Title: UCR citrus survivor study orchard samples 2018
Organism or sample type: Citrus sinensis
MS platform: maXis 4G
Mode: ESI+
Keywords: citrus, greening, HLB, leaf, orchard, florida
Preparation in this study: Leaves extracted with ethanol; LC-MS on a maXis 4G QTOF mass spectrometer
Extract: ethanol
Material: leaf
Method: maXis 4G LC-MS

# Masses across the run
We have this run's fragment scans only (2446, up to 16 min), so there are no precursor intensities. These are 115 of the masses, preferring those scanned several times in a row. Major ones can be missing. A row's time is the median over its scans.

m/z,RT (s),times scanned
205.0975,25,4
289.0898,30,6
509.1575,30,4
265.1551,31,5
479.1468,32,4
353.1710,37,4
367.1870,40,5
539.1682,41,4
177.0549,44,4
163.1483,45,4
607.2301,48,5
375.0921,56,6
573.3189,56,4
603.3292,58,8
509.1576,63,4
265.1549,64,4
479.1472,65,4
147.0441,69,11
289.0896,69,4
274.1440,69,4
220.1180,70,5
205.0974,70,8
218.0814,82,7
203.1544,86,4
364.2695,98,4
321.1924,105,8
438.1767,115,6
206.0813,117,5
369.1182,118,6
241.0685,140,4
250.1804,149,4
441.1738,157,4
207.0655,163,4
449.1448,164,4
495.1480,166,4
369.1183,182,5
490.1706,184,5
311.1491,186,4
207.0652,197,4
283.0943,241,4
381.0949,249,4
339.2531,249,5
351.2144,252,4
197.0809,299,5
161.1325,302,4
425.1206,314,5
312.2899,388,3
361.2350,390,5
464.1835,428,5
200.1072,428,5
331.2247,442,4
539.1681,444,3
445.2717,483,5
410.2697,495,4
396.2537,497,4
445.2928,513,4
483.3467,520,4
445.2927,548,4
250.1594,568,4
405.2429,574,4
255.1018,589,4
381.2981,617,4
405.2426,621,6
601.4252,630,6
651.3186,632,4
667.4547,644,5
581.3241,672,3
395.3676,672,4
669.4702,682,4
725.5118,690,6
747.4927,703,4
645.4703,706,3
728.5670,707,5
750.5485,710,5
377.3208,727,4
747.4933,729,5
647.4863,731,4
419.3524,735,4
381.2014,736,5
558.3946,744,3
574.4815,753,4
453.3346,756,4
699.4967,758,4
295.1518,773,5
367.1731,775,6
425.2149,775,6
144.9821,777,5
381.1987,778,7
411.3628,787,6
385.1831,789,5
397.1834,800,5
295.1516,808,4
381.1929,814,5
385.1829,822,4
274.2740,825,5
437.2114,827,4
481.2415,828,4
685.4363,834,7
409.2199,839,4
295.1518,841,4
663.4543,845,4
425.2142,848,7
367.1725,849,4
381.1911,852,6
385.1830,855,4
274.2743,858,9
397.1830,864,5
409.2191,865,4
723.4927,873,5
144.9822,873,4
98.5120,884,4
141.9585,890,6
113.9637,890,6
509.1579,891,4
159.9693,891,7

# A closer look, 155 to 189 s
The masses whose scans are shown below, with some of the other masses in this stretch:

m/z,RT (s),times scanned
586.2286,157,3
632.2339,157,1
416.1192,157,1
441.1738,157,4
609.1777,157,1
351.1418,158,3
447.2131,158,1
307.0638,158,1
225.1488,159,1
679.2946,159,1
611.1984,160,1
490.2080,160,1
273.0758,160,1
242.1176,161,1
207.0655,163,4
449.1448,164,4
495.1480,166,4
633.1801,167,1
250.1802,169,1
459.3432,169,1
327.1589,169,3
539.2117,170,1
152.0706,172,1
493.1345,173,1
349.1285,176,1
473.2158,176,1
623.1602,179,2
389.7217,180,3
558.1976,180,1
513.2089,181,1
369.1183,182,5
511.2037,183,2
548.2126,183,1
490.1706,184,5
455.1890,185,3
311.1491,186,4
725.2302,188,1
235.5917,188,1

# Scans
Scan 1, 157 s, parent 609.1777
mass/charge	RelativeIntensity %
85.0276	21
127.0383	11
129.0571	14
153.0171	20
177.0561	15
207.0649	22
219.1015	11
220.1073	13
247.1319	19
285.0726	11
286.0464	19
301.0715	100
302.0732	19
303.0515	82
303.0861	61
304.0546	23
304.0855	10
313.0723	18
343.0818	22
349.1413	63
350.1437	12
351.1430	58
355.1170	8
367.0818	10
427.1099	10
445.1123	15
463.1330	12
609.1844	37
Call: Losses from the precursor: C12H20O10 to 285.0726. No formula scored well. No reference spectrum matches.

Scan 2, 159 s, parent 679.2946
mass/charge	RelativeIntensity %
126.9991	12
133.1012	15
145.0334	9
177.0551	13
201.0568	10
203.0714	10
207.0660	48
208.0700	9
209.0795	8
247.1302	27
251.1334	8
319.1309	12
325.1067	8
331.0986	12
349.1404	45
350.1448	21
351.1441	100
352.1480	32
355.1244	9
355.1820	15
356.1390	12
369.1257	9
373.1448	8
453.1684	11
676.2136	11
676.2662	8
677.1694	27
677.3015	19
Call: Ion formula probably C32H48NaO14+. Confidence 0.85.
Peaks:
  133.1012 C10H13+
  177.0551 C10H9O3+
  203.0714 C12H11O3+
  207.0660 C11H11O4+
  209.0795 C9H14NaO4+
  247.1302 C13H20NaO3+
  319.1309 C19H20NaO3+
  325.1067 C19H17O5+
  349.1404 C20H22NaO4+
  351.1441 C18H23O7+
  355.1244 C13H23O11+
  373.1448 C24H21O4+

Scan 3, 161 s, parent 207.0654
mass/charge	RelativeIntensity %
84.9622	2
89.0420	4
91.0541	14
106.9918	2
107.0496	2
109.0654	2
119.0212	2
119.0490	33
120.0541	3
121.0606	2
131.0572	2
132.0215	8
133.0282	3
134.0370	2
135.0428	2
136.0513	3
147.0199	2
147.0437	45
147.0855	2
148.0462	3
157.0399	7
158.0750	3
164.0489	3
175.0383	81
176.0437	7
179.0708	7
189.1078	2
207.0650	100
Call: Likely Sinapic acid, COc1cc(C=CC(=O)O)cc(OC)c1O (C11H12O5, [M+H-H2O]+). Confidence 0.82. Class: Cinnamic acids and derivatives.
Candidates for C11H12O5 [M+H-H2O]+, with the chance of each:
  Sinapic acid, COc1cc(C=CC(=O)O)cc(OC)c1O 82%
  something else 18%
Peaks:
  91.0541 C7H7+ benzyl/tropylium
  119.0490 C8H7O+ (C3H4O3 lost)
  147.0437 C9H7O2+ coumaroyl acylium
  175.0383 C10H7O3+ (CH4O lost)
  179.0708 C10H11O3+ (CO lost)
  207.0650 C11H11O4+ precursor

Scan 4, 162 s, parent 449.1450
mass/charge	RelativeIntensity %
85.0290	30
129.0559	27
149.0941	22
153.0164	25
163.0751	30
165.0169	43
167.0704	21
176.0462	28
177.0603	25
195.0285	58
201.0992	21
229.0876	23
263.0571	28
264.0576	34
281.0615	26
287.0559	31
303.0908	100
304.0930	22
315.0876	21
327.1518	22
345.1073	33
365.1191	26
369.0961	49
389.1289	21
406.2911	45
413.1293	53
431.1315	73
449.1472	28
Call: The ion is C22H25O10+. A better scan would help confirm this.

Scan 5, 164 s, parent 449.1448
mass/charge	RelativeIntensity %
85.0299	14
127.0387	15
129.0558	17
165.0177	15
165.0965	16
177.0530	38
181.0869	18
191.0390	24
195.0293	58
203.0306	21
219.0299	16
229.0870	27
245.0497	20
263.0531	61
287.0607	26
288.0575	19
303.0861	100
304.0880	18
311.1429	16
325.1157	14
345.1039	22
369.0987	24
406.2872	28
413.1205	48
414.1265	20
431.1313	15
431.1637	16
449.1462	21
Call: The ion is C22H25O10+. A better scan would help confirm this.

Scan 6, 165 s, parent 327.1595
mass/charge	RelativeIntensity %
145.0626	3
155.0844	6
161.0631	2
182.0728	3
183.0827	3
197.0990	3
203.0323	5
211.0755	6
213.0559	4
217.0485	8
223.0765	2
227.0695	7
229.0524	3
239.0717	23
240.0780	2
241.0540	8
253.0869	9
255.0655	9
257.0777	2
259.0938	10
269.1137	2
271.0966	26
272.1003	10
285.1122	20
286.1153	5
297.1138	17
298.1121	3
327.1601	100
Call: The ion is C20H23O4+. A better scan would help confirm this.

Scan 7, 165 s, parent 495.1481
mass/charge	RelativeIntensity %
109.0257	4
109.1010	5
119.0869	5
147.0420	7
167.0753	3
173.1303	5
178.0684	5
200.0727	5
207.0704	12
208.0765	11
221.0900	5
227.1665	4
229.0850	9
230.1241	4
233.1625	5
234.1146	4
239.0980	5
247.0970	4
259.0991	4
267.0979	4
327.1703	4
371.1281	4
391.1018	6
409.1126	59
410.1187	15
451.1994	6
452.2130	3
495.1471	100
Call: C21H28NaO12+; most likely C21H28O12 as [M+Na]+. No structure assigned. A better scan would help confirm this. Confidence 0.72.
Candidates for C21H28O12 [M+Na]+, with the chance of each:
  COc1cc(C=CC(=O)OCC2OC(OC(C)(C)C(=O)O)C(O)C(O)C2O)cc(OC)c1O 21%
  something else 79%
Peaks:
  109.0257 C4H6NaO2+
  109.1010 C8H13+
  147.0420 C7H8NaO2+
  247.0970 C14H15O4+
  391.1018 C19H19O9+
  409.1126 C19H21O10+
  495.1471 C21H28NaO12+ precursor

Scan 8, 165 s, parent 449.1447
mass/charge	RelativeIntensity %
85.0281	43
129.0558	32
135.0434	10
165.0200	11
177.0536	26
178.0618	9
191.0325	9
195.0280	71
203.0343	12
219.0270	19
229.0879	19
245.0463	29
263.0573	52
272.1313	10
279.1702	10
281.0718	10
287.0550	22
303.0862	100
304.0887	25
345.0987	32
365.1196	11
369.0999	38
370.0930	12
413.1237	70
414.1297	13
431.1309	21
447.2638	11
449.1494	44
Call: C22H25O10+; most likely C22H24O10 as [M+H]+. No structure assigned.

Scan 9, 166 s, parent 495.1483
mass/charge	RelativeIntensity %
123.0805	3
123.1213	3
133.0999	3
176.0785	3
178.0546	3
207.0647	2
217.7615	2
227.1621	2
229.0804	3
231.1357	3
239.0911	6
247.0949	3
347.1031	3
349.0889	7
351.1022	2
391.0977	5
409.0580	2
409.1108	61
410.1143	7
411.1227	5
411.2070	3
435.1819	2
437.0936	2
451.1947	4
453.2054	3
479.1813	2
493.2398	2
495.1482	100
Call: Ion formula probably C21H28NaO12+. Confidence 0.59.
Candidates for C21H28O12 [M+Na]+, with the chance of each:
  COc1cc(C=CC(=O)OCC2OC(OC(C)(C)C(=O)O)C(O)C(O)C2O)cc(OC)c1O 21%
  something else 79%
Peaks:
  123.0805 C8H11O+
  231.1357 C13H20NaO2+
  239.0911 C12H15O5+
  247.0949 C12H16NaO4+
  349.0889 C15H18NaO8+ (C6H10O4 lost)
  409.1108 C17H22NaO10+ (C4H6O2 lost)
  495.1482 C21H28NaO12+ precursor

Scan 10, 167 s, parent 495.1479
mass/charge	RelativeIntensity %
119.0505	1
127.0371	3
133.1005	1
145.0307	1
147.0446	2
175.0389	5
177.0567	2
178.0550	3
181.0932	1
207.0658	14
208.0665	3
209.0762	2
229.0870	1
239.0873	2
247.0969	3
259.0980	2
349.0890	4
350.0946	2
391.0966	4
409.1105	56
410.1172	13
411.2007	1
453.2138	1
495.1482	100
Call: [M+Na]+ of C21H28O12; probably COc1cc(C=CC(=O)OCC2OC(OC(C)(C)C(=O)O)C(O)C(O)C2O)cc(OC)c1O or a near isomer. Confidence 0.71. Class: Cinnamic acids and derivatives.
Peaks:
  127.0371 C4H8NaO3+
  175.0389 C10H7O3+
  207.0658 C11H11O4+
  247.0969 C14H15O4+
  349.0890 C15H18NaO8+ (C6H10O4 lost)
  409.1105 C17H22NaO10+ (C4H6O2 lost)
  495.1482 C21H28NaO12+ precursor

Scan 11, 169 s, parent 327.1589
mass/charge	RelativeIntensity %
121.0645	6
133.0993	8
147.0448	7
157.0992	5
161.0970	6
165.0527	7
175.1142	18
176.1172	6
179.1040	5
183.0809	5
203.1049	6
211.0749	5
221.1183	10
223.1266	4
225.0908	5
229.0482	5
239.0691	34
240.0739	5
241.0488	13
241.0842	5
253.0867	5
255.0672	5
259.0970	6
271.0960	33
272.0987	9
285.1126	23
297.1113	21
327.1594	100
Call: C20H23O4+; most likely C20H22O4 as [M+H]+. No structure assigned.

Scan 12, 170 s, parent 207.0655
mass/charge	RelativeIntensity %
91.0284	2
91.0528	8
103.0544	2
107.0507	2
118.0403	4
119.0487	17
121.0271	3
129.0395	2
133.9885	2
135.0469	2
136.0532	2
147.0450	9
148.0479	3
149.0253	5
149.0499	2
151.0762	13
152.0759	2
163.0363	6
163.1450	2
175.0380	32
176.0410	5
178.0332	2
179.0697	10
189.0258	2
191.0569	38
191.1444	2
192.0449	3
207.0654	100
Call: The ion is C11H11O4+. A better scan would help confirm this.

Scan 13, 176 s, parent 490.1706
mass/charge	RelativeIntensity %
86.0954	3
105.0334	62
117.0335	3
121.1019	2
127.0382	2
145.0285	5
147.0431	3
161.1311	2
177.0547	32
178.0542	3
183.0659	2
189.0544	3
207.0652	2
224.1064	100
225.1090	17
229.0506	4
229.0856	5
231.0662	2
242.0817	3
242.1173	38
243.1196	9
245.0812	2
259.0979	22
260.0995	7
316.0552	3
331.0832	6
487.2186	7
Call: Ion formula probably C24H28NO10+. Confidence 0.65.
Candidates for C24H27NO10 [M+H]+, with the chance of each:
  O=C(O)CC(=O)OCC1OC(OC(CNC(=O)c2ccccc2)c2ccccc2)C(O)C(O)C1O (in silico) 20%
  something else 80%
Peaks:
  105.0334 C7H5O+
  145.0285 C9H5O2+
  177.0547 C10H9O3+
  224.1064 C15H14NO+
  229.0856 C14H13O3+
  242.1173 C15H16NO2+

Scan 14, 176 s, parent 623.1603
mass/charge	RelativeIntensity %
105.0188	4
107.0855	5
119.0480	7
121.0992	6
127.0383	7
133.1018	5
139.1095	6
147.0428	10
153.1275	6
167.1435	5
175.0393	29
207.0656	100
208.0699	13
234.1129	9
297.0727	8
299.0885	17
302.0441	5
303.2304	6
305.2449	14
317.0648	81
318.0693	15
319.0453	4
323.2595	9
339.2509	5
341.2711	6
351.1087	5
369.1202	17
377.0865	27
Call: [M+H]+ of C28H30O16; a weak lead is COc1cc(-c2oc3cc(O)cc(O)c3c(=O)c2OC2OC(COC(=O)CC(C)(O)CC(=O)O)C(O)C(O)C2O)ccc1O or something close to it. A better scan would help confirm this. Confidence 0.52.
Peaks:
  105.0188 C3H5O4+
  107.0855 C8H11+
  127.0383 C6H7O3+
  133.1018 C10H13+
  153.1275 C10H17O+
  167.1435 C11H19O+
  175.0393 C10H7O3+
  207.0656 C11H11O4+
  317.0648 C16H13O7+
  319.0453 C15H11O8+
  351.1087 C17H19O8+
  377.0865 C18H17O9+

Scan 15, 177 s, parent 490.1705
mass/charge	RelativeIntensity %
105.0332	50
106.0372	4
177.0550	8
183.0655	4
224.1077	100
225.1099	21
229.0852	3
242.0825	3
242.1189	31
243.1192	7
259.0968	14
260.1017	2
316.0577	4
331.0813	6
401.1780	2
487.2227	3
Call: Ion formula probably C24H28NO10+. Confidence 0.65.
Candidates for C24H27NO10 [M+H]+, with the chance of each:
  O=C(O)CC(=O)OCC1OC(OC(CNC(=O)c2ccccc2)c2ccccc2)C(O)C(O)C1O (in silico) 20%
  something else 80%
Peaks:
  105.0332 C7H5O+
  177.0550 C10H9O3+
  183.0655 C9H11O4+
  224.1077 C15H14NO+
  259.0968 C15H15O4+
  331.0813 C17H15O7+ (C7H13NO3 lost)

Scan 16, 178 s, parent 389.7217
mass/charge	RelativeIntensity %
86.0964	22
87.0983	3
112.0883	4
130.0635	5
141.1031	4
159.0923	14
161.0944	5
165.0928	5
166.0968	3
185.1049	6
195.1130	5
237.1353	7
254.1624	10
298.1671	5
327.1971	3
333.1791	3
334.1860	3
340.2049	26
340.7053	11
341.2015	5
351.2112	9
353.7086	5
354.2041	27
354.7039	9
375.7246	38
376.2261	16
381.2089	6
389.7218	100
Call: Fragments with one fitting formula: 159.0923 C10H11N2+, 86.0964 C5H12N+. Often a marker: 159.0923 (tryptophan immonium), 86.0964 (leucine or isoleucine immonium); isomers are possible. No formula scored well. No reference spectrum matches.

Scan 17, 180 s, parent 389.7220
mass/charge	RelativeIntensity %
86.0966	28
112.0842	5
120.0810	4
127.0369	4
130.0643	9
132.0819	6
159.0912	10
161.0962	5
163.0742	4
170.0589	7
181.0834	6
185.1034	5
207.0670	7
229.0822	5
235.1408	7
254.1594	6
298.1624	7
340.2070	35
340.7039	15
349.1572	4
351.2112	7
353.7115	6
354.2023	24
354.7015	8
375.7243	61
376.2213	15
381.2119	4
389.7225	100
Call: Fragments with one fitting formula: 159.0912 C10H11N2+, 120.0810 C8H10N+, 86.0966 C5H12N+. Often a marker: 159.0912 (tryptophan immonium), 86.0966 (leucine or isoleucine immonium); isomers are possible. No formula scored well. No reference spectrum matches.

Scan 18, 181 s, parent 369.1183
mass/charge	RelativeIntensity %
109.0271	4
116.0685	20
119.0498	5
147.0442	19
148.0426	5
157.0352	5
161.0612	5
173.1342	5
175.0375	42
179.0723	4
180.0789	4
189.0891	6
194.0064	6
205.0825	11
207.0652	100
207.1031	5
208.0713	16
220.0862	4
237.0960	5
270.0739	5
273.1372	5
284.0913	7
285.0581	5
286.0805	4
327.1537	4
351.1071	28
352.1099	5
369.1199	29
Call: C17H21O9+; most likely C17H20O9 as [M+H]+. No structure assigned. Confidence 0.88. Class: Cinnamic acids and derivatives.
Peaks:
  119.0498 C8H7O+
  147.0442 C9H7O2+
  207.0652 C11H11O4+ (C6H10O5 lost)
  351.1071 C17H19O8+ (H2O lost)
  369.1199 C17H21O9+ precursor

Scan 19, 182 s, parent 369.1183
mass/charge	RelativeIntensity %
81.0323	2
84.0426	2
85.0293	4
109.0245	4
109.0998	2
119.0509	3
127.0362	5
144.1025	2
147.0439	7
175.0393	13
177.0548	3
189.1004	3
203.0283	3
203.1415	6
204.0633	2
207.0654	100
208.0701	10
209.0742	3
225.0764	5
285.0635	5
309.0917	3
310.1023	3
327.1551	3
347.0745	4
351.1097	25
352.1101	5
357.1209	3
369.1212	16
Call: C17H21O9+; most likely C17H20O9 as [M+H]+. No structure assigned. A better scan would help confirm this. Confidence 0.83.
Peaks:
  147.0439 C9H7O2+
  175.0393 C10H7O3+ (C7H14O6 lost)
  207.0654 C11H11O4+ (C6H10O5 lost)
  225.0764 C11H13O5+ (C6H8O4 lost)
  369.1212 C17H21O9+ precursor

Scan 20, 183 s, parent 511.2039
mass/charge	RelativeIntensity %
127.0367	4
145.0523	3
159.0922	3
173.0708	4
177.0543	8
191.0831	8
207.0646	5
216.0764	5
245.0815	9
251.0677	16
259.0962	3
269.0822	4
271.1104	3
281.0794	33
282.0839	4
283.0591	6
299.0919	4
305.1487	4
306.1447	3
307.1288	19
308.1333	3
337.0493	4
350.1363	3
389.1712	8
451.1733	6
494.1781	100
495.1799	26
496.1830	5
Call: Losses from the precursor: NH3 to 494.1781. Ranked ion formulas (unconfirmed): C25H32N2NaO8+, score 0.20. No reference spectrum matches.

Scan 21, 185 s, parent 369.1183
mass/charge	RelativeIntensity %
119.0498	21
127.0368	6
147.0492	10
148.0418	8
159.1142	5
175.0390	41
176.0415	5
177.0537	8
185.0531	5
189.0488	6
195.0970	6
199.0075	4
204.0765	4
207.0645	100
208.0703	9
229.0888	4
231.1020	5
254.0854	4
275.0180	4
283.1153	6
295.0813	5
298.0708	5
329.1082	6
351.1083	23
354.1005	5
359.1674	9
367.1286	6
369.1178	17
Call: C17H21O9+; most likely C17H20O9 as [M+H]+. No structure assigned. Confidence 0.88. Class: Cinnamic acids and derivatives.
Peaks:
  119.0498 C8H7O+
  175.0390 C10H7O3+ (C7H14O6 lost)
  207.0645 C11H11O4+ (C6H10O5 lost)
  231.1020 C14H15O3+ (C3H6O6 lost)
  295.0813 C14H15O7+ (C3H6O2 lost)
  351.1083 C17H19O8+ (H2O lost)
  369.1178 C17H21O9+ precursor

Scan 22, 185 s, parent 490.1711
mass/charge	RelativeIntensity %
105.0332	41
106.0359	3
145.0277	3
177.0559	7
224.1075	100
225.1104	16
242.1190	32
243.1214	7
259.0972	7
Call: Ion formula probably C24H28NO10+. Confidence 0.77.
Peaks:
  105.0332 C7H5O+
  224.1075 C15H14NO+
  259.0972 C15H15O4+

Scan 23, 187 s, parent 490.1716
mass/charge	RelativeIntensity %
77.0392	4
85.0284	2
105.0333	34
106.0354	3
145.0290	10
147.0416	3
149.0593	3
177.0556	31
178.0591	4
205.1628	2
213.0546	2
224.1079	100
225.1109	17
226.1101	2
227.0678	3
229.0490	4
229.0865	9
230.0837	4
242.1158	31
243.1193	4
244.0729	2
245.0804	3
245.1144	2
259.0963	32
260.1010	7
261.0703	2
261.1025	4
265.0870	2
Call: Ion formula probably C24H28NO10+. Confidence 0.65.
Candidates for C24H27NO10 [M+H]+, with the chance of each:
  O=C(O)CC(=O)OCC1OC(OC(CNC(=O)c2ccccc2)c2ccccc2)C(O)C(O)C1O (in silico) 20%
  something else 80%
Peaks:
  77.0392 C6H5+
  105.0333 C7H5O+
  145.0290 C9H5O2+
  177.0556 C10H9O3+
  224.1079 C15H14NO+
  229.0490 C13H9O4+
  229.0865 C14H13O3+
  242.1158 C12H18O5+•
  259.0963 C15H15O4+

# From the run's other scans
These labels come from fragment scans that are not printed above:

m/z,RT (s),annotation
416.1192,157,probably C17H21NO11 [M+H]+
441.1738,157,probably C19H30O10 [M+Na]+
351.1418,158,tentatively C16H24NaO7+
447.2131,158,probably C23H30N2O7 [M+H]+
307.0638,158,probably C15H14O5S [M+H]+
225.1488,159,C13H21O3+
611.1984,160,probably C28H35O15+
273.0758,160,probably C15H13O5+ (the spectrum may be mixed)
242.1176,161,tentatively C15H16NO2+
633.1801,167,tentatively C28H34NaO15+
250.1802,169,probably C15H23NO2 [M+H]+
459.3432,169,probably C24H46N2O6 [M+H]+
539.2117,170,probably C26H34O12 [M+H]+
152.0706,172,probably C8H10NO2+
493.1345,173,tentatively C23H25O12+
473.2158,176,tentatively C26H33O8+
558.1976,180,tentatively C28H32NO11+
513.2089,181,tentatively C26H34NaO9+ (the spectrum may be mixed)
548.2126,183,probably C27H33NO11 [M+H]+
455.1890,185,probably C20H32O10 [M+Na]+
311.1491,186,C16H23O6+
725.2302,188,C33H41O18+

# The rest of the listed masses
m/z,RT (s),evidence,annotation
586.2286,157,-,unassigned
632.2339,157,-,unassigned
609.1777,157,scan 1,unassigned
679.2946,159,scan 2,tentatively C32H48NaO14+
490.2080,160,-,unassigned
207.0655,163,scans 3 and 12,"likely Sinapic acid, C11H12O5 [M+H-H2O]+"
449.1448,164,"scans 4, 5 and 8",probably C22H24O10 [M+H]+
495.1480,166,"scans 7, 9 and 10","likely COc1cc(C=CC(=O)OCC2OC(OC(C)(C)C(=O)O)C(O)C(O)C2O)cc(OC)c1O or an isomer, C21H28O12 [M+Na]+"
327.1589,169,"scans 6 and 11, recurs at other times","probably C20H22O4 [M+H]+ (perhaps background, or a peak's tail)"
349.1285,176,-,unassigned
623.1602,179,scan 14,"tentatively COc1cc(-c2oc3cc(O)cc(O)c3c(=O)c2OC2OC(COC(=O)CC(C)(O)CC(=O)O)C(O)C(O)C2O)ccc1O or an isomer, C28H30O16 [M+H]+"
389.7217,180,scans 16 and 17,unassigned
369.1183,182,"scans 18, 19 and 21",probably C17H20O9 [M+H]+
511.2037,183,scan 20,unassigned
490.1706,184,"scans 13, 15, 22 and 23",tentatively C24H28NO10+
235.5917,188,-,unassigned